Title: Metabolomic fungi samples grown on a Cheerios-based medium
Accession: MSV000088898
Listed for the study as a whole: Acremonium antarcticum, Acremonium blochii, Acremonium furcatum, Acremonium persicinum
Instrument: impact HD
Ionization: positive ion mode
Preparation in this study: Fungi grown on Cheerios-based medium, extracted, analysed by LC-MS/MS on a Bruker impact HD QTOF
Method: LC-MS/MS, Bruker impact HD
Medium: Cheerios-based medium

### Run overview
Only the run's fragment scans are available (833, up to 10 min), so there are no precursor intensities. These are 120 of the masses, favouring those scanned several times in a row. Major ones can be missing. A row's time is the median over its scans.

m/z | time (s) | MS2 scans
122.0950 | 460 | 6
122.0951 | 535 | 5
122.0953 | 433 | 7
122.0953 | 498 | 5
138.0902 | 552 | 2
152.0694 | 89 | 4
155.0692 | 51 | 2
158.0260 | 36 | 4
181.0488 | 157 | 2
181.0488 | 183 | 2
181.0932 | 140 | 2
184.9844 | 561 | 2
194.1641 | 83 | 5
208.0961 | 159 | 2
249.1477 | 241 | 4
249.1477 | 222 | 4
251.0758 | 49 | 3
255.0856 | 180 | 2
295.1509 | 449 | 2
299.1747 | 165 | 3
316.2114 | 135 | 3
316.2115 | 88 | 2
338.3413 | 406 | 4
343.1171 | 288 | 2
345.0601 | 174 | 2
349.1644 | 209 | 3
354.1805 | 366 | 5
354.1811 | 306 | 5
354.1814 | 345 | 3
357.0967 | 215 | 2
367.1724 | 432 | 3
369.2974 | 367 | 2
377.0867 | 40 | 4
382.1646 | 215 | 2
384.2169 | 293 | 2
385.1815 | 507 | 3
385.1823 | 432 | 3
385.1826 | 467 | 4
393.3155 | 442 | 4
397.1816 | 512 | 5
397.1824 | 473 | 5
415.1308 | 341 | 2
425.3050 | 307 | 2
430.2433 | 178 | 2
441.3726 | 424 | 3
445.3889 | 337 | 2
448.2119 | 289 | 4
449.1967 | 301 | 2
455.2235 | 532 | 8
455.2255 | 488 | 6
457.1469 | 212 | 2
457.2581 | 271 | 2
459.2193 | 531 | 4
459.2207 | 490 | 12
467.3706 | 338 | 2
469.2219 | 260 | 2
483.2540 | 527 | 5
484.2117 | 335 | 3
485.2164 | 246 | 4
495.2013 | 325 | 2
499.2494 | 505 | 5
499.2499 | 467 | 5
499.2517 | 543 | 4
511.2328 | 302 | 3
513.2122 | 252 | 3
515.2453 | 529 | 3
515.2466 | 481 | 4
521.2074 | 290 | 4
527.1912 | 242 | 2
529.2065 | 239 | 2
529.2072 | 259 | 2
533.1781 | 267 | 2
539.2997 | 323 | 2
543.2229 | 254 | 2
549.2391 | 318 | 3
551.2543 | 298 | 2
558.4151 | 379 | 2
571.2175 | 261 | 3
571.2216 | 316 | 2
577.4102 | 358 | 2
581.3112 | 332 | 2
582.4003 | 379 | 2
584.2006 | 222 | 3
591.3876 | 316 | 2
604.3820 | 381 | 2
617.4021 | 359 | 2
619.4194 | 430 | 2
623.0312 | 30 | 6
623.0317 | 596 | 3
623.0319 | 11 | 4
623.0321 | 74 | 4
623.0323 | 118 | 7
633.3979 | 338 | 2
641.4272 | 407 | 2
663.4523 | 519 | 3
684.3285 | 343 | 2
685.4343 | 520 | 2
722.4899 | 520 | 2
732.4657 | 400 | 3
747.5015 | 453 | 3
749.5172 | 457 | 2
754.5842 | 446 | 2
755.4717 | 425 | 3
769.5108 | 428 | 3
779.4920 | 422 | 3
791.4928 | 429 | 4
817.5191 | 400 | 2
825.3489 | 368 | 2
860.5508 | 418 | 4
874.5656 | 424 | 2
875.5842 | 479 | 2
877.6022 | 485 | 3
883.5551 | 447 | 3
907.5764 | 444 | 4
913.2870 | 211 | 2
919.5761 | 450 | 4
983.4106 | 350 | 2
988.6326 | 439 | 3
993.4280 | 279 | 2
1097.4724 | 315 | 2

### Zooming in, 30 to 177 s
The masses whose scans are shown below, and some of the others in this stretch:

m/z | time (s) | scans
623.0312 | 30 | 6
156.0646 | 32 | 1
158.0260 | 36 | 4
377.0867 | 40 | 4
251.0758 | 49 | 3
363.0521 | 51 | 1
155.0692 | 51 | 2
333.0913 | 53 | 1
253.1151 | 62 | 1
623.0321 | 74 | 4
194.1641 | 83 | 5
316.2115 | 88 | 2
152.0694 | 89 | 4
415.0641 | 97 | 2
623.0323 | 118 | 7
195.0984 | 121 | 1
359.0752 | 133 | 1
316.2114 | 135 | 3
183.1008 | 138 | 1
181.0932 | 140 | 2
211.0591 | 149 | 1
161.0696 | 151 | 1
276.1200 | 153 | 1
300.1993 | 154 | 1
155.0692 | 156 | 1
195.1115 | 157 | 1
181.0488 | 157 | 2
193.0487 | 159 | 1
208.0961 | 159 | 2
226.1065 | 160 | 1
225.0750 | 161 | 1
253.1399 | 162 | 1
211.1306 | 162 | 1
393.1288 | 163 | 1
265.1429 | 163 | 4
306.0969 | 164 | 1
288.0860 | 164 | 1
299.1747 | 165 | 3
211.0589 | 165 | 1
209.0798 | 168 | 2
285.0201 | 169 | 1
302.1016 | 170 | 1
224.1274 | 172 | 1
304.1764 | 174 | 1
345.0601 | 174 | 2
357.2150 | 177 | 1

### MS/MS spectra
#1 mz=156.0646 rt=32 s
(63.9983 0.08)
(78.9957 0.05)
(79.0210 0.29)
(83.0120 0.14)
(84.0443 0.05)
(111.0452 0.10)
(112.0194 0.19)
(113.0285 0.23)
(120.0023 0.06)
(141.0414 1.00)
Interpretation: Small ions: 83.0120 C4H3O2+. Tentative formulas, best first: C7H10NO3+, score 0.42.

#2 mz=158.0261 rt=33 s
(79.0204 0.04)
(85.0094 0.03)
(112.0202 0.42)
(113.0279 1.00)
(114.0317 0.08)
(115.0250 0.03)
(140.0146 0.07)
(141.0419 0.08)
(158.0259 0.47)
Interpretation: Precursor loses CH2O2 to 112.0202. [M+H]+ of C6H7NO2S, probably Cc1ncsc1CC(=O)O. (p = 0.74).
Possible structures for C6H7NO2S [M+H]+ (probability):
- Cc1ncsc1CC(=O)O (0.74)
- other (0.26)

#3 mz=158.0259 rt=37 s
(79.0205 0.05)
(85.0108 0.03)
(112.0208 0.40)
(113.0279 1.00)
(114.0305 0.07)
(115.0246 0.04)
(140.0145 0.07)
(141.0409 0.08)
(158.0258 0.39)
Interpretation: Precursor loses CH2O2 to 112.0208. [M+H]+ of C6H7NO2S, probably Cc1ncsc1CC(=O)O. (p = 0.74).
Possible structures for C6H7NO2S [M+H]+ (probability):
- Cc1ncsc1CC(=O)O (0.74)
- other (0.26)

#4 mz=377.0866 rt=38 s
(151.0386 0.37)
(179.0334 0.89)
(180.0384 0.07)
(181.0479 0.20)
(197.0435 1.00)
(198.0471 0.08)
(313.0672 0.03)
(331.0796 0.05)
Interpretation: No annotation.

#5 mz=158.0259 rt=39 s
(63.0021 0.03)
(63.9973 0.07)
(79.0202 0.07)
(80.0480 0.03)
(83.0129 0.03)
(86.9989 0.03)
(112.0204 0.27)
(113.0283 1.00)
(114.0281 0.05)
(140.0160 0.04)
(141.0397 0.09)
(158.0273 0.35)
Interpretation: Precursor loses CH2O2 to 112.0204. [M+H]+ of C6H7NO2S, probably Cc1ncsc1CC(=O)O. (p = 0.73).
Possible structures for C6H7NO2S [M+H]+ (probability):
- Cc1ncsc1CC(=O)O (0.73)
- other (0.27)

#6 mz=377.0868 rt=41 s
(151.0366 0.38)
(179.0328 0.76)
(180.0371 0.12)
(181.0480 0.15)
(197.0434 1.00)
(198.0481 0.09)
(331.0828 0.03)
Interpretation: No confident match or formula.

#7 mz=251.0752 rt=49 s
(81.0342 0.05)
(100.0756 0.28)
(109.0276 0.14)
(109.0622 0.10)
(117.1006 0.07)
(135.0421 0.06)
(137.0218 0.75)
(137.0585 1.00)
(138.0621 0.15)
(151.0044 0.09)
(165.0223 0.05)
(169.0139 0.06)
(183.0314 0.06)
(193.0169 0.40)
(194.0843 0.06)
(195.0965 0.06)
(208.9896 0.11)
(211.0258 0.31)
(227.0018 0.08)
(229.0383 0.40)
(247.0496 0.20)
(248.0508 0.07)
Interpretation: Small ions: 100.0756 C5H10NO+.

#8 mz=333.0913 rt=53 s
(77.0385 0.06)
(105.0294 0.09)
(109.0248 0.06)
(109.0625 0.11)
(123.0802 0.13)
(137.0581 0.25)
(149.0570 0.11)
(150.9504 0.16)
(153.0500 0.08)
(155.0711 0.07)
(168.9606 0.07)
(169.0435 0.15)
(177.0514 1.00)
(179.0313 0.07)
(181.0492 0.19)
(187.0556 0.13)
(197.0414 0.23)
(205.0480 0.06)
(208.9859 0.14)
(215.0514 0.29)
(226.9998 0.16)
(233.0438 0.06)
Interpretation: Small ions: 123.0802 C8H11O+, 77.0385 C6H5+.

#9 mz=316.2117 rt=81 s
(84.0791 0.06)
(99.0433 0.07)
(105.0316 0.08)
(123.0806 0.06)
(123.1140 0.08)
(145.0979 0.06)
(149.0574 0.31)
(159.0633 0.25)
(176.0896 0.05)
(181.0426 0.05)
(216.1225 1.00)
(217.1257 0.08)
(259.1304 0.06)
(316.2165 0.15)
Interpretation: Tentatively COC(=O)CCC(=O)OCCN1C(C)(C)CC(O)CC1(C)C (C16H29NO5, [M+H]+). (p = 0.66). Class: Fatty Acyls. A better scan would help confirm this.
Possible structures for C16H29NO5 [M+H]+ (probability):
- COC(=O)CCC(=O)OCCN1C(C)(C)CC(O)CC1(C)C (0.66)
- C=C(CC(=O)OC)OOCCN1C(C)(C)CC(O)CC1(C)C (0.03)
- other (0.31)

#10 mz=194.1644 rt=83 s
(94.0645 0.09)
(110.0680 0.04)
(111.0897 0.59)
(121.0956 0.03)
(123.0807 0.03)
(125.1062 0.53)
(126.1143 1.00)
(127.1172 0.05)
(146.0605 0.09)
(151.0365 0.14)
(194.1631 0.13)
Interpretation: Ion formula probably C11H20N3+. This spectrum alone may not be enough to confirm it. (p = 0.83)

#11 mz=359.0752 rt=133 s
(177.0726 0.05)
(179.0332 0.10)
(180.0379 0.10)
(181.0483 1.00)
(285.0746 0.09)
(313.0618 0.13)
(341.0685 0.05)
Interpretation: Ion formula probably C18H15O8+. (p = 0.71)

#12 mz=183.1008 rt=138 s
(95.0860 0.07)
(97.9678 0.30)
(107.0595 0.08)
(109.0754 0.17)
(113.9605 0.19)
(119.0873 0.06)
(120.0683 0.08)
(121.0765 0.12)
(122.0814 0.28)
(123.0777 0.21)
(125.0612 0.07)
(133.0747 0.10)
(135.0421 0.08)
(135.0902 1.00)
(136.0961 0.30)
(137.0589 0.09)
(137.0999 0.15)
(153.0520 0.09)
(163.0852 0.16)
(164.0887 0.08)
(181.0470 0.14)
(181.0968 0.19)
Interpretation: Ion formula probably C10H15O3+. Some main peaks are unassigned, so the spectrum may be mixed.

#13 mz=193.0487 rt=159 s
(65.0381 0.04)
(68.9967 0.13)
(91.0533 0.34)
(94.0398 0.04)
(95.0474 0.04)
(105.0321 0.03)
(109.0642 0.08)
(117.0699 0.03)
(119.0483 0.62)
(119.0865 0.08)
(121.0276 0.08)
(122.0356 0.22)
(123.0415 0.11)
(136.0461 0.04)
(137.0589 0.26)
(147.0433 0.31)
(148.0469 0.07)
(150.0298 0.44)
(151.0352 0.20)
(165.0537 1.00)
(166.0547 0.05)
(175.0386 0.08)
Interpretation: Composition C10H9O4+; not identified further. (p = 1.00)

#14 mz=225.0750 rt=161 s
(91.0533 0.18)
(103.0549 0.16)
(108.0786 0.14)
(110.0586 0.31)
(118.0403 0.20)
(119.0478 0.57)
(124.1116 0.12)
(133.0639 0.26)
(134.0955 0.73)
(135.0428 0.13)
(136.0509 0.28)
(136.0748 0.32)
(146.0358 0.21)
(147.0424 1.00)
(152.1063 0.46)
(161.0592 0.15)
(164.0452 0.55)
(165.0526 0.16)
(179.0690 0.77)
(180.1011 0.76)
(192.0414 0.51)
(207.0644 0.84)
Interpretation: Composition C11H13O5+; not identified further. (p = 1.00).
Possible structures for C11H12O5 [M+H]+ (probability):
- COc1c(O)cc2c(c1O)C(=O)OC(C)C2 (0.14)
- 5,7-dihydroxy-O-methylmellein, COc1c(O)cc(O)c2c1C(=O)OC(C)C2 (0.05)
- Sinapic acid, COc1cc(C=CC(=O)O)cc(OC)c1O (0.03)
- other (0.78)

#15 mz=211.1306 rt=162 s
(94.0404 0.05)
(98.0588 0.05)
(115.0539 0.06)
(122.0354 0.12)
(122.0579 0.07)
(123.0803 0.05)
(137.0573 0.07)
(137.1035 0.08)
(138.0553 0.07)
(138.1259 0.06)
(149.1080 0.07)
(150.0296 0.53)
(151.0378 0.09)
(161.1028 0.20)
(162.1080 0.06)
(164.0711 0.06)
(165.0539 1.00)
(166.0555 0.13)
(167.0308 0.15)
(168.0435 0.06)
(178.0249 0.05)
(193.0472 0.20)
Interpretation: Small ions: 138.1259 C9H16N+.

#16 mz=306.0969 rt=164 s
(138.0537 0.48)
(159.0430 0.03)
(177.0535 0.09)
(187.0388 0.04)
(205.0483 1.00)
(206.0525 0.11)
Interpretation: Ion formula probably C15H16NO6+. (p = 0.73)

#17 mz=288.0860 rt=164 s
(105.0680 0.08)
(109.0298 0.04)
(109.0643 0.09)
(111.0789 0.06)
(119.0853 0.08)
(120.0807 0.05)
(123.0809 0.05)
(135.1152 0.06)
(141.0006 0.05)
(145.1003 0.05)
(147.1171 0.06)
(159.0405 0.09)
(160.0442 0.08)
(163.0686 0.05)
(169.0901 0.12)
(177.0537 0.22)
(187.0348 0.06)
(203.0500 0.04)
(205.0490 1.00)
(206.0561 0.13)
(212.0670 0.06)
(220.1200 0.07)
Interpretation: Ion formula probably C15H14NO5+. Another ion of the same compound would help confirm this. (p = 0.72)

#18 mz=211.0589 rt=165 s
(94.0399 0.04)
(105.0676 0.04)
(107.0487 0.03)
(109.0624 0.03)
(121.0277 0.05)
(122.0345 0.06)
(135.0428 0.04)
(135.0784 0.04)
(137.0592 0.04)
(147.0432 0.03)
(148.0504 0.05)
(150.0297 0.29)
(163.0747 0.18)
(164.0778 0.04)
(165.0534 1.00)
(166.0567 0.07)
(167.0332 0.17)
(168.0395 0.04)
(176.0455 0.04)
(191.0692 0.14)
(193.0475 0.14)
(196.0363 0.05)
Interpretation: C10H11O5+; most likely C10H10O5 as [M+H]+. No structure assigned. (p = 0.93)

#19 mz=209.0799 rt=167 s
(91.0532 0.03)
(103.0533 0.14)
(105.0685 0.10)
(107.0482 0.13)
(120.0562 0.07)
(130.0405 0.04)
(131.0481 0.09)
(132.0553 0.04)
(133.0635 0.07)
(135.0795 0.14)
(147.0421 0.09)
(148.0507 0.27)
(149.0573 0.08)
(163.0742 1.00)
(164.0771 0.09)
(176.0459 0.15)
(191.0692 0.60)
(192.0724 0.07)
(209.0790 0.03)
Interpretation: Precursor loses H2O to 191.0692, CH2O2 to 163.0742, C2H2O3 to 135.0795. [M+H]+ of C11H12O4, probably 3,4-Dimethoxycinnamic acid, COc1ccc(C=CC(=O)O)cc1OC. (p = 0.78).
Possible structures for C11H12O4 [M+H]+ (probability):
- 3,4-Dimethoxycinnamic acid, COc1ccc(C=CC(=O)O)cc1OC (0.78)
- 3-hydroxy-5,6-dimethoxy-2,3-dihydroinden-1-one, COc1cc2c(cc1OC)C(O)CC2=O (0.05)
- other (0.17)

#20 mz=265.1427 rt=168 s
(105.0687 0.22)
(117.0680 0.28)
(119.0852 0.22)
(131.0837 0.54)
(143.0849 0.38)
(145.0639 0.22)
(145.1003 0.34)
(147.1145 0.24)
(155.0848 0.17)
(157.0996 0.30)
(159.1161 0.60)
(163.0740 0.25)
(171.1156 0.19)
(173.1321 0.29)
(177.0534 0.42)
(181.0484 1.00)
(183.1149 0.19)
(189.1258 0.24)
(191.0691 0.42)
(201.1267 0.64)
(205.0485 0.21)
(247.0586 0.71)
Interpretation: Precursor loses CH2O2 + H2O to 201.1267, C6H10O4 to 119.0852. C15H21O4+; most likely C15H20O4 as [M+H]+. No structure assigned. (p = 0.82)

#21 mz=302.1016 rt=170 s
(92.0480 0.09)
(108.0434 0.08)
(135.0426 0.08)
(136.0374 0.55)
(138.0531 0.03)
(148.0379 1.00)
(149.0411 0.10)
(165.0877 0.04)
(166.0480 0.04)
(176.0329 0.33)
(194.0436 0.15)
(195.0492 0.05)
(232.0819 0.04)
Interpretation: C16H16NO5+; most likely C16H15NO5 as [M+H]+. No structure assigned. (p = 0.97)

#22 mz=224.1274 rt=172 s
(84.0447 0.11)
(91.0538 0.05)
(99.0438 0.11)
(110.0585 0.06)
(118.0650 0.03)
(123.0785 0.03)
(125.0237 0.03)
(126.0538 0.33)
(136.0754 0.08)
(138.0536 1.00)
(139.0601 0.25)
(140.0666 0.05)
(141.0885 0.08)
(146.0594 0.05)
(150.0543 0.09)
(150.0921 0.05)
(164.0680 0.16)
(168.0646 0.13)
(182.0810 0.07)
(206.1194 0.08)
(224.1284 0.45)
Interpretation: Composition C12H18NO3+; not identified further. (p = 1.00)

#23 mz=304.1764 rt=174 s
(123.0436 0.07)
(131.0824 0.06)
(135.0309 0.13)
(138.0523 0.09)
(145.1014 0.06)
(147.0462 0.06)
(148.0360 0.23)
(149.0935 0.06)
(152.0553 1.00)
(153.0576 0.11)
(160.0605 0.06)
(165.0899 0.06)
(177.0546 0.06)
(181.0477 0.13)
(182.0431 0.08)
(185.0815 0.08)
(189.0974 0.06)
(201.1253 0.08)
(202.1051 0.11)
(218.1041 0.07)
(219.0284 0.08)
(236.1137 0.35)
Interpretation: Precursor loses C5H8 to 236.1137.

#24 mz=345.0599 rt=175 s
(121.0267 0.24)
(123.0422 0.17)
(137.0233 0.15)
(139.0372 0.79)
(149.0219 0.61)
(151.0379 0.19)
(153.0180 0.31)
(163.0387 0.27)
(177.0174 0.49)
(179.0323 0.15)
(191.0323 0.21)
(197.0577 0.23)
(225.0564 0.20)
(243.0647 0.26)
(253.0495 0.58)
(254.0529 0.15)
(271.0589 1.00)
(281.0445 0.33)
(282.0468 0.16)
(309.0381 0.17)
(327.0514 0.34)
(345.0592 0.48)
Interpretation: C17H13O8+; most likely C17H12O8 as [M+H]+. No structure assigned. (p = 0.95)

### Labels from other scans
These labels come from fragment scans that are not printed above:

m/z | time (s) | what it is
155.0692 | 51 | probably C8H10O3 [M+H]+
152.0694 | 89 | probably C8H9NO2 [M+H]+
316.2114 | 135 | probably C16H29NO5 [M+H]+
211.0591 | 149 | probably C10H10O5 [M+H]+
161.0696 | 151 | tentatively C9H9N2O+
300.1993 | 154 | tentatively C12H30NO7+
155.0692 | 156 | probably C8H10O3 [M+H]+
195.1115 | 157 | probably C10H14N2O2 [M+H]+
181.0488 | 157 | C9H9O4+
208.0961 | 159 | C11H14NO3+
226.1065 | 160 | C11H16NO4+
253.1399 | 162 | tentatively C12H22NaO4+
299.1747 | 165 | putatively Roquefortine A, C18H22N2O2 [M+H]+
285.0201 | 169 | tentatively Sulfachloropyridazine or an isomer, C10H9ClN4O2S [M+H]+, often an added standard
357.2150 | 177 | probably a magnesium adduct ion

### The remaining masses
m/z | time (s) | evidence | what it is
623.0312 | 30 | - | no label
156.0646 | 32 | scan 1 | no label
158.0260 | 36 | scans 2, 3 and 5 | likely Cc1ncsc1CC(=O)O, C6H7NO2S [M+H]+
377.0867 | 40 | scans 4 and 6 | no label
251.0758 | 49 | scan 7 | no label
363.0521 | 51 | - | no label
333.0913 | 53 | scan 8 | no label
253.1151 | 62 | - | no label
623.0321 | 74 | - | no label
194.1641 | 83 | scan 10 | tentatively C11H20N3+
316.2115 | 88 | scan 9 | tentatively COC(=O)CCC(=O)OCCN1C(C)(C)CC(O)CC1(C)C, C16H29NO5 [M+H]+, usually a lab contaminant
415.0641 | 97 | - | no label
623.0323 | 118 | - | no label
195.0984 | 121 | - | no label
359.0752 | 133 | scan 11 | tentatively C18H15O8+
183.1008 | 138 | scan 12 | tentatively C10H15O3+ (the spectrum may be mixed)
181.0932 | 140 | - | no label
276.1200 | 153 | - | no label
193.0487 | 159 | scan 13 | C10H9O4+
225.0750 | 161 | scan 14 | C11H13O5+
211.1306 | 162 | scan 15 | no label
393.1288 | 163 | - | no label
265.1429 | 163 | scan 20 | probably C15H20O4 [M+H]+
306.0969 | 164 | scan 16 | tentatively C15H16NO6+
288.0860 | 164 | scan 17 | tentatively C15H14NO5+
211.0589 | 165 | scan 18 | probably C10H10O5 [M+H]+
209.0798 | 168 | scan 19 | likely 3,4-Dimethoxycinnamic acid, C11H12O4 [M+H]+
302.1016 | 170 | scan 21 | probably C16H15NO5 [M+H]+
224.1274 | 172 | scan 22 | C12H18NO3+
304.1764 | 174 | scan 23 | no label
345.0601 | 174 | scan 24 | probably C17H12O8 [M+H]+